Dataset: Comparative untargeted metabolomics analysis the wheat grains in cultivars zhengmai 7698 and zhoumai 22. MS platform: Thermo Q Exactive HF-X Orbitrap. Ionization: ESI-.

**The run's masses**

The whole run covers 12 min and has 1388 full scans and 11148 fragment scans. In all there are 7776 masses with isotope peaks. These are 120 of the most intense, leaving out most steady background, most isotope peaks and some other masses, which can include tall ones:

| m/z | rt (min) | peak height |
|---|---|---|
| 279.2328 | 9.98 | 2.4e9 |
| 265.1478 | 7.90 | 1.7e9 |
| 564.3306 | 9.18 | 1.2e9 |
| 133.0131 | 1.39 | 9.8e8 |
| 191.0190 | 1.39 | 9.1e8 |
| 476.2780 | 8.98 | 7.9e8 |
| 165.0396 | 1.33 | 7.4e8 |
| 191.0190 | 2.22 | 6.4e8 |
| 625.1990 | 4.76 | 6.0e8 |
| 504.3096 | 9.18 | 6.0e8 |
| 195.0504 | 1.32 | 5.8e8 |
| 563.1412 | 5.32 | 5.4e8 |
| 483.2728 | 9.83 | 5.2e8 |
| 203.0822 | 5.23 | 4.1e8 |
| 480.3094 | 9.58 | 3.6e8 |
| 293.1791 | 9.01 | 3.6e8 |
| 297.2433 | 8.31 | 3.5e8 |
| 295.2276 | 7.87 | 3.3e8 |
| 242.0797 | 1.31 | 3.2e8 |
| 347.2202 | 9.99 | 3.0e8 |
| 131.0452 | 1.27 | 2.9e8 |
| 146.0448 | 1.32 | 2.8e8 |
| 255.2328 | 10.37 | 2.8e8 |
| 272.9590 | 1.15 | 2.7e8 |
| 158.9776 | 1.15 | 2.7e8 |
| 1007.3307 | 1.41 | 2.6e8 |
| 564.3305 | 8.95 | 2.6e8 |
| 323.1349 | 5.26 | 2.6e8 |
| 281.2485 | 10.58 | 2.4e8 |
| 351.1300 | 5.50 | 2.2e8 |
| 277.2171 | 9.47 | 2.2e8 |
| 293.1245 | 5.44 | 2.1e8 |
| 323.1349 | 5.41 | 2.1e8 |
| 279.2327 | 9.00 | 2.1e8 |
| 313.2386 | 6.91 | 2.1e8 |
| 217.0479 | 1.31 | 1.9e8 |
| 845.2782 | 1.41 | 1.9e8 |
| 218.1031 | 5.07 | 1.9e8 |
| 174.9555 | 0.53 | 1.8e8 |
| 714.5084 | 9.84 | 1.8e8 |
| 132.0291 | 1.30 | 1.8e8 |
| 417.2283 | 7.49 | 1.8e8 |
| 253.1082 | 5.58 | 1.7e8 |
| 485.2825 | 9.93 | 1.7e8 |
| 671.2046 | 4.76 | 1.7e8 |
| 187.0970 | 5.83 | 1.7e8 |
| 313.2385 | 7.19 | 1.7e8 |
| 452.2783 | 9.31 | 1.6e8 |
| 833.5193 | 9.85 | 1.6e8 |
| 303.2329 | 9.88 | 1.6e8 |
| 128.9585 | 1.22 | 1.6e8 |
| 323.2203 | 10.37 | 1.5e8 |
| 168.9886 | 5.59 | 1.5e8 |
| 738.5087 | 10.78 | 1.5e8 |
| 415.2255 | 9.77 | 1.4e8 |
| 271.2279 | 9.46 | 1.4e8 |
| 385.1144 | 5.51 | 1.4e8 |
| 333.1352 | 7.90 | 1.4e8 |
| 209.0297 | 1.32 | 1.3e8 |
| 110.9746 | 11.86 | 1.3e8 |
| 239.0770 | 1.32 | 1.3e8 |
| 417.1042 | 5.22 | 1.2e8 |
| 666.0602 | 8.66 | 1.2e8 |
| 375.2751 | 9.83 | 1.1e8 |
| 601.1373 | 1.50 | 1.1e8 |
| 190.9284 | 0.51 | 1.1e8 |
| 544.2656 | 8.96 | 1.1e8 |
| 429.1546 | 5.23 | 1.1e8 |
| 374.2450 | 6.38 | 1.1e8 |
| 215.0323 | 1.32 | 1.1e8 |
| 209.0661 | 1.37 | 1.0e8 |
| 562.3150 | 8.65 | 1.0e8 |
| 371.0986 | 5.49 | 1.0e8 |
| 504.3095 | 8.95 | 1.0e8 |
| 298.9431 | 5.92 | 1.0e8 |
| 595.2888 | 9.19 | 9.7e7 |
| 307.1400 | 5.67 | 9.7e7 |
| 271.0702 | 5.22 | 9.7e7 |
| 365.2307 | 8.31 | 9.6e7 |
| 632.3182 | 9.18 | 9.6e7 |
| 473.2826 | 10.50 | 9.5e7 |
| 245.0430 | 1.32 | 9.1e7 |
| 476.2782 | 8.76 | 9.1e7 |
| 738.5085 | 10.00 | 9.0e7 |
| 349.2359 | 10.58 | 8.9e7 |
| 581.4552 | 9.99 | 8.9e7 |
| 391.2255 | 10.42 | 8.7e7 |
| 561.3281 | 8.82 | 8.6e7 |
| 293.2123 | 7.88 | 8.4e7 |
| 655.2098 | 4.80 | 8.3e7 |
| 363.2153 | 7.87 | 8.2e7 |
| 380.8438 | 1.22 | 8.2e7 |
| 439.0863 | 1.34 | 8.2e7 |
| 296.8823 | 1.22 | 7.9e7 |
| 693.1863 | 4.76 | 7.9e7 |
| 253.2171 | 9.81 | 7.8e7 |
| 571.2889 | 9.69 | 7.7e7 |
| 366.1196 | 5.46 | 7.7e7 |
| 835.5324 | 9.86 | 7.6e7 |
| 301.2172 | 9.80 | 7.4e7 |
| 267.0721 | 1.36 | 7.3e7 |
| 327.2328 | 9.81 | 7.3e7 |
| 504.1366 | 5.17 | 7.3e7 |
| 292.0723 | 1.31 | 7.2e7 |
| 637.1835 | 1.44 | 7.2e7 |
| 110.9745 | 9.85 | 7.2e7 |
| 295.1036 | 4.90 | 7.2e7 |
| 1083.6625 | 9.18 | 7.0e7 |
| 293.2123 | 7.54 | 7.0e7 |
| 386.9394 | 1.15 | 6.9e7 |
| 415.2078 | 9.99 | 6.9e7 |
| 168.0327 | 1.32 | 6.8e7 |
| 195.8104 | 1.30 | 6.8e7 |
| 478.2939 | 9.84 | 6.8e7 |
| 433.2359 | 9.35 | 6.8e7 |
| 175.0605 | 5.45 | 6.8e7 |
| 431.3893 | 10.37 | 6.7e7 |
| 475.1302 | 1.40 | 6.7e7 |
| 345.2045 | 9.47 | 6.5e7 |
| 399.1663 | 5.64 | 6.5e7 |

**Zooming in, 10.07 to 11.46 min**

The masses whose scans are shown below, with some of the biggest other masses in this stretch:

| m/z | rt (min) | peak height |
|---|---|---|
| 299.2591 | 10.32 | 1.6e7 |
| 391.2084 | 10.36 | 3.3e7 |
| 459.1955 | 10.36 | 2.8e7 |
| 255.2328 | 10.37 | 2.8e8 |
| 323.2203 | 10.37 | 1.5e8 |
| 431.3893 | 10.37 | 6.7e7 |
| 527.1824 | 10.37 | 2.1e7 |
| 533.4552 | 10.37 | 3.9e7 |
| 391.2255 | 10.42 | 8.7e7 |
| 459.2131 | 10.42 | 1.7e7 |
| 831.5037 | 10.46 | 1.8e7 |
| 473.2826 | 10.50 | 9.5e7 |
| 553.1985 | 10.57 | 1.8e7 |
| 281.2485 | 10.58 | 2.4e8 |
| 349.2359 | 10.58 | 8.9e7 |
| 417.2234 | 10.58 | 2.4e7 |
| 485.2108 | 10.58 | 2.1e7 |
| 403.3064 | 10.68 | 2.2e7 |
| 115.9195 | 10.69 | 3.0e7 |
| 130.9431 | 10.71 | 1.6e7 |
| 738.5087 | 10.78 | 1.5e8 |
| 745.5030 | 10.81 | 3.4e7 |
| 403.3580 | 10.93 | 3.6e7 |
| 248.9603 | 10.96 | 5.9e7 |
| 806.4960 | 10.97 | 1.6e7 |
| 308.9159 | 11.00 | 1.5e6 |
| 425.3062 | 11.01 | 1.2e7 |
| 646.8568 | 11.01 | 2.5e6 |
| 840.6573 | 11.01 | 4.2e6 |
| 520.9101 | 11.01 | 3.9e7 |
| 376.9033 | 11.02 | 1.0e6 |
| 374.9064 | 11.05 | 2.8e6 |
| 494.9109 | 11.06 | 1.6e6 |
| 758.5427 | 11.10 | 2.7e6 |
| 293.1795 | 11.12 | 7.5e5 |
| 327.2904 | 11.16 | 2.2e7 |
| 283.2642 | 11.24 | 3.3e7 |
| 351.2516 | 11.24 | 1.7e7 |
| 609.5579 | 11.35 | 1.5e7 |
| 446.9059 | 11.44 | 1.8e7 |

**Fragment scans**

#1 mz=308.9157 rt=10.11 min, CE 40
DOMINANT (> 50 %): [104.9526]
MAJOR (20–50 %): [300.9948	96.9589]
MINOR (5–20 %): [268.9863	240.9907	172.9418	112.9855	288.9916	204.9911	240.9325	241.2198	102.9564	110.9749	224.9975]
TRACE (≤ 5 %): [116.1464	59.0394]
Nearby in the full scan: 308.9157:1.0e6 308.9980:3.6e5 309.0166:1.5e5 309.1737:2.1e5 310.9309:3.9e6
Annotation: Likely inorganic or metal-containing ion. (p = 0.80)

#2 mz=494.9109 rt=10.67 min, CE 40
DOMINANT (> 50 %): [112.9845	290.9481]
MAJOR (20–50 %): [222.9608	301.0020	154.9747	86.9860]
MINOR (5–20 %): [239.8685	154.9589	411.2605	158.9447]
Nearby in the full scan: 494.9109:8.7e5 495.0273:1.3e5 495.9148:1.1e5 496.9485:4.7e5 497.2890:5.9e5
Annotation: Likely inorganic or metal-containing ion. (p = 0.80)

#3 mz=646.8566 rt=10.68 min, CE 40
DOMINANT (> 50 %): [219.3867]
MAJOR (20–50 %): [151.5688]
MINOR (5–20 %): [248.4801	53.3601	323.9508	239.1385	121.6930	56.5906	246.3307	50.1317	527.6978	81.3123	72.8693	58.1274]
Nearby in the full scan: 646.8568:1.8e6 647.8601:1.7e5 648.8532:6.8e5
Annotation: Likely inorganic or metal-containing ion. This scan alone may not settle the call. (p = 0.78)

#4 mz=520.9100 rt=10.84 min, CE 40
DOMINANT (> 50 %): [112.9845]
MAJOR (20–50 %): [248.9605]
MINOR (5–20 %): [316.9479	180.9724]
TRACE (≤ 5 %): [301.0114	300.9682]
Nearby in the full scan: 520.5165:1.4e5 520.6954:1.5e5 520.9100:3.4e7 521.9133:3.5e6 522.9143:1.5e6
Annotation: Likely inorganic or metal-containing ion. (p = 0.80)

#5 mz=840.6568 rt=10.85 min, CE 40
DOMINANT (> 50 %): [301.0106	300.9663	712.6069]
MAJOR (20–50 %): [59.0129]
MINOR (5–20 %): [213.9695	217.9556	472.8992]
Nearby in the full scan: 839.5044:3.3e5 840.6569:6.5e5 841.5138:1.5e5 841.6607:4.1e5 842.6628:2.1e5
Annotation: Tentative composition C48H90NO10-. Some main peaks are unassigned, so the spectrum may be mixed.

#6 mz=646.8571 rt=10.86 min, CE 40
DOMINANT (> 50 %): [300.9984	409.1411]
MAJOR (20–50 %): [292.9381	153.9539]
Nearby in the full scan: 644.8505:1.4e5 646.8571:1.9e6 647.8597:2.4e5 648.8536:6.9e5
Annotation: Likely inorganic or metal-containing ion. This scan alone may not settle the call. (p = 0.78)

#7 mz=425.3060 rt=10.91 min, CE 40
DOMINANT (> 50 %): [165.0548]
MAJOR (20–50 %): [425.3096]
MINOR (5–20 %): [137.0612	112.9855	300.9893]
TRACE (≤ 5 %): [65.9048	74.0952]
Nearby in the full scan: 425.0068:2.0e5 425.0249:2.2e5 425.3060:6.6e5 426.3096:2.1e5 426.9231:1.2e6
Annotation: Ion C28H41O3-, likely [M-H]- of C28H42O3; structure open. (p = 0.87). Class: Prenol lipids. This scan alone may not settle the call.
Assigned peaks:
165.0548 C9H9O3-
Ranked candidates for C28H42O3 [M-H]-:
CC(C)=CCCC(C)=CCCC(C)=CCCC1(C)CCc2c(C)c(C)c(O)c(O)c2O1 (0.08)
CC(C)=CCCC(C)=CCCC(C)=CCCC1(C)CCc2c(CO)c(O)cc(C)c2O1 (0.06)
CC(C)=CCCC(C)=CCCC(C)=CCCC1(C)CCc2cc(O)c(CO)c(C)c2O1 (0.05)
CC(C)=CCCC(C)=CCCC(C)=CCCC1(C)CC(O)c2cc(O)c(C)c(C)c2O1 (0.04)
something else (0.77)

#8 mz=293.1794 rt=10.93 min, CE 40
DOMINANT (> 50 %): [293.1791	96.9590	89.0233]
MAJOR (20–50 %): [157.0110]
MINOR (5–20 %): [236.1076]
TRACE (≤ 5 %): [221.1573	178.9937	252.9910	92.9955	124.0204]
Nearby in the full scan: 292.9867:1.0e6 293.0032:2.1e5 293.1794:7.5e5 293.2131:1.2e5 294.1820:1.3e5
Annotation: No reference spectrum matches. Tentative formulas, best first: C14H29O4S-, score 0.83. The first would be C14H30O4S as [M-H]-. If C14H29O4S-: fragments: 221.1573 C11H25O2S-, 96.9590 HO4S-, 89.0233 C3H5O3-. The spectrum may be mixed.

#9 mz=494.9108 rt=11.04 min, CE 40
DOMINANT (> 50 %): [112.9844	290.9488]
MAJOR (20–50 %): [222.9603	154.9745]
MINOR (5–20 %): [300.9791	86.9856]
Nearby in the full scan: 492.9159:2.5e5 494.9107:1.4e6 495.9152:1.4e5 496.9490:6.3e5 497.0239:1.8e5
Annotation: Likely inorganic or metal-containing ion. (p = 0.80)

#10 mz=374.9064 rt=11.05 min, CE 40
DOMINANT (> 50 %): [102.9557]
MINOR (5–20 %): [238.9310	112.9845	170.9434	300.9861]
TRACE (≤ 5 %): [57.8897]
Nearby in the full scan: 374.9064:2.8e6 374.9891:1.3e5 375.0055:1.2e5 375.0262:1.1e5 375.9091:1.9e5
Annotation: Reads as salt cluster ion (C5H5O10ClNa5-). (p = 0.97)

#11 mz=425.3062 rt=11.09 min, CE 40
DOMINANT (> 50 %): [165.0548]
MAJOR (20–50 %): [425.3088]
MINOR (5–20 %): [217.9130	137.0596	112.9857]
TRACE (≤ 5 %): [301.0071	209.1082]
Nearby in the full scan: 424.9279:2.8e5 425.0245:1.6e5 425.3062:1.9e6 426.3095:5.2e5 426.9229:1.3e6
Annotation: Ion C28H41O3-, likely [M-H]- of C28H42O3; structure open. (p = 0.92). Class: Prenol lipids.
Assigned peaks:
137.0596 C8H9O2-
165.0548 C9H9O3-

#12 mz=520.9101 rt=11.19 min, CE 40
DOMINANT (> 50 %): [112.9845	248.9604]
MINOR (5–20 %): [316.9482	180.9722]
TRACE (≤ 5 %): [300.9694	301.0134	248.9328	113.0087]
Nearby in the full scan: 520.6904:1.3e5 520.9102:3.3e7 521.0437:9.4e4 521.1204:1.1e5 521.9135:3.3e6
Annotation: Likely inorganic or metal-containing ion. (p = 0.80)

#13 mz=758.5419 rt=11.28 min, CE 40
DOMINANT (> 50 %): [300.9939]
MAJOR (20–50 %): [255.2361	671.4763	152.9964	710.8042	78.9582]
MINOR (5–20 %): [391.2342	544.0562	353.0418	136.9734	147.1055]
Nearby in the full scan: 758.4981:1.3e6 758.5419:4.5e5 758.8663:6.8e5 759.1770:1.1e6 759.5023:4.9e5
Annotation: Tentative composition C41H76NO11-. This scan alone may not settle the call. Some main peaks are unassigned, so the spectrum may be mixed. The spectrum may be mixed.

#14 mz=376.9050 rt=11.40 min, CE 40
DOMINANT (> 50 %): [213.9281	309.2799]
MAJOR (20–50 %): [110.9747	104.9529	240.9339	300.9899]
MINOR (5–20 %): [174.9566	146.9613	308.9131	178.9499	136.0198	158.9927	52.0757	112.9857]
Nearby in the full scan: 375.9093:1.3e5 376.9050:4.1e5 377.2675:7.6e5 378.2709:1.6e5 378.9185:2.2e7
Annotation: Likely inorganic or metal-containing ion. (p = 0.65) The spectrum may be mixed.

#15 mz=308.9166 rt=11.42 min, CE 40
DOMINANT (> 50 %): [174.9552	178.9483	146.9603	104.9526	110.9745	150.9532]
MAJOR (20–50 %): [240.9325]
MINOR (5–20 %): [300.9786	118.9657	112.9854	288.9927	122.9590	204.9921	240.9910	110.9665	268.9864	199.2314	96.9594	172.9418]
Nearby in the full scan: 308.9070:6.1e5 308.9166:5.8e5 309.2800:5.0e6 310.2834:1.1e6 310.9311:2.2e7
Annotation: Likely inorganic or metal-containing ion. (p = 0.80) The spectrum may be mixed.

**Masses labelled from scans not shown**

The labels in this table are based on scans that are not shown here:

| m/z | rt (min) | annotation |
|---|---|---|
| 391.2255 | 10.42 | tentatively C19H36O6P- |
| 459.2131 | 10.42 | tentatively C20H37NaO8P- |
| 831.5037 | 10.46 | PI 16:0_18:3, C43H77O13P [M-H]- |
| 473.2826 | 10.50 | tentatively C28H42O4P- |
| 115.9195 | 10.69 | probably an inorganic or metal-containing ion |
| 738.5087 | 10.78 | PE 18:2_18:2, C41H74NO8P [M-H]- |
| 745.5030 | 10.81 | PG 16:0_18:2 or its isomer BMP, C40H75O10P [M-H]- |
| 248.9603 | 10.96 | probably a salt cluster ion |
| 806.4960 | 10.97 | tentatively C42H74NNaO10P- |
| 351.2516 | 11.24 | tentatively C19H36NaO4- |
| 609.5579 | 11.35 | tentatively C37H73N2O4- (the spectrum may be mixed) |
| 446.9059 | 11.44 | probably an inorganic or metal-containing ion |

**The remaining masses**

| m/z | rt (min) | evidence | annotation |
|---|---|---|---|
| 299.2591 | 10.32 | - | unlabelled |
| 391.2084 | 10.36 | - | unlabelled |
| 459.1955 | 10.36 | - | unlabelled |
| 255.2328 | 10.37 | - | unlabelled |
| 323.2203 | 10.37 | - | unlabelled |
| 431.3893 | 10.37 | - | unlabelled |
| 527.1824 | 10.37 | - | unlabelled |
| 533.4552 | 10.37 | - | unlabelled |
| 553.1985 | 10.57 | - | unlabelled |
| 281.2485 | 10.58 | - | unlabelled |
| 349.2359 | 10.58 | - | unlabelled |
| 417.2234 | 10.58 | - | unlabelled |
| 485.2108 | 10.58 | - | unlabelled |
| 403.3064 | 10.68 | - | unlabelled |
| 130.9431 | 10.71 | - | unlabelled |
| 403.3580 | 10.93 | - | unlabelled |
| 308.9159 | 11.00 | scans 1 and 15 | probably an inorganic or metal-containing ion |
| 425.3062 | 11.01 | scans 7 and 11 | probably C28H42O3 [M-H]- |
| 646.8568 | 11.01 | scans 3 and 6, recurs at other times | probably an inorganic or metal-containing ion (perhaps background, or a peak's tail) |
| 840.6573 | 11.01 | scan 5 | tentatively C48H90NO10- (the spectrum may be mixed) |
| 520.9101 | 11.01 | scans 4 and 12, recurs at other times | probably an inorganic or metal-containing ion (perhaps background, or a peak's tail) |
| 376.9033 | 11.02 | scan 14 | probably an inorganic or metal-containing ion |
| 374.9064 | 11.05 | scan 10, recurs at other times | probably a salt cluster ion (perhaps background, or a peak's tail) |
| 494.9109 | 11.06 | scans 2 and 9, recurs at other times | probably an inorganic or metal-containing ion (perhaps background, or a peak's tail) |
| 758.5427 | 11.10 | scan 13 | tentatively C41H76NO11- (the spectrum may be mixed) |
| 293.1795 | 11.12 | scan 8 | unlabelled |
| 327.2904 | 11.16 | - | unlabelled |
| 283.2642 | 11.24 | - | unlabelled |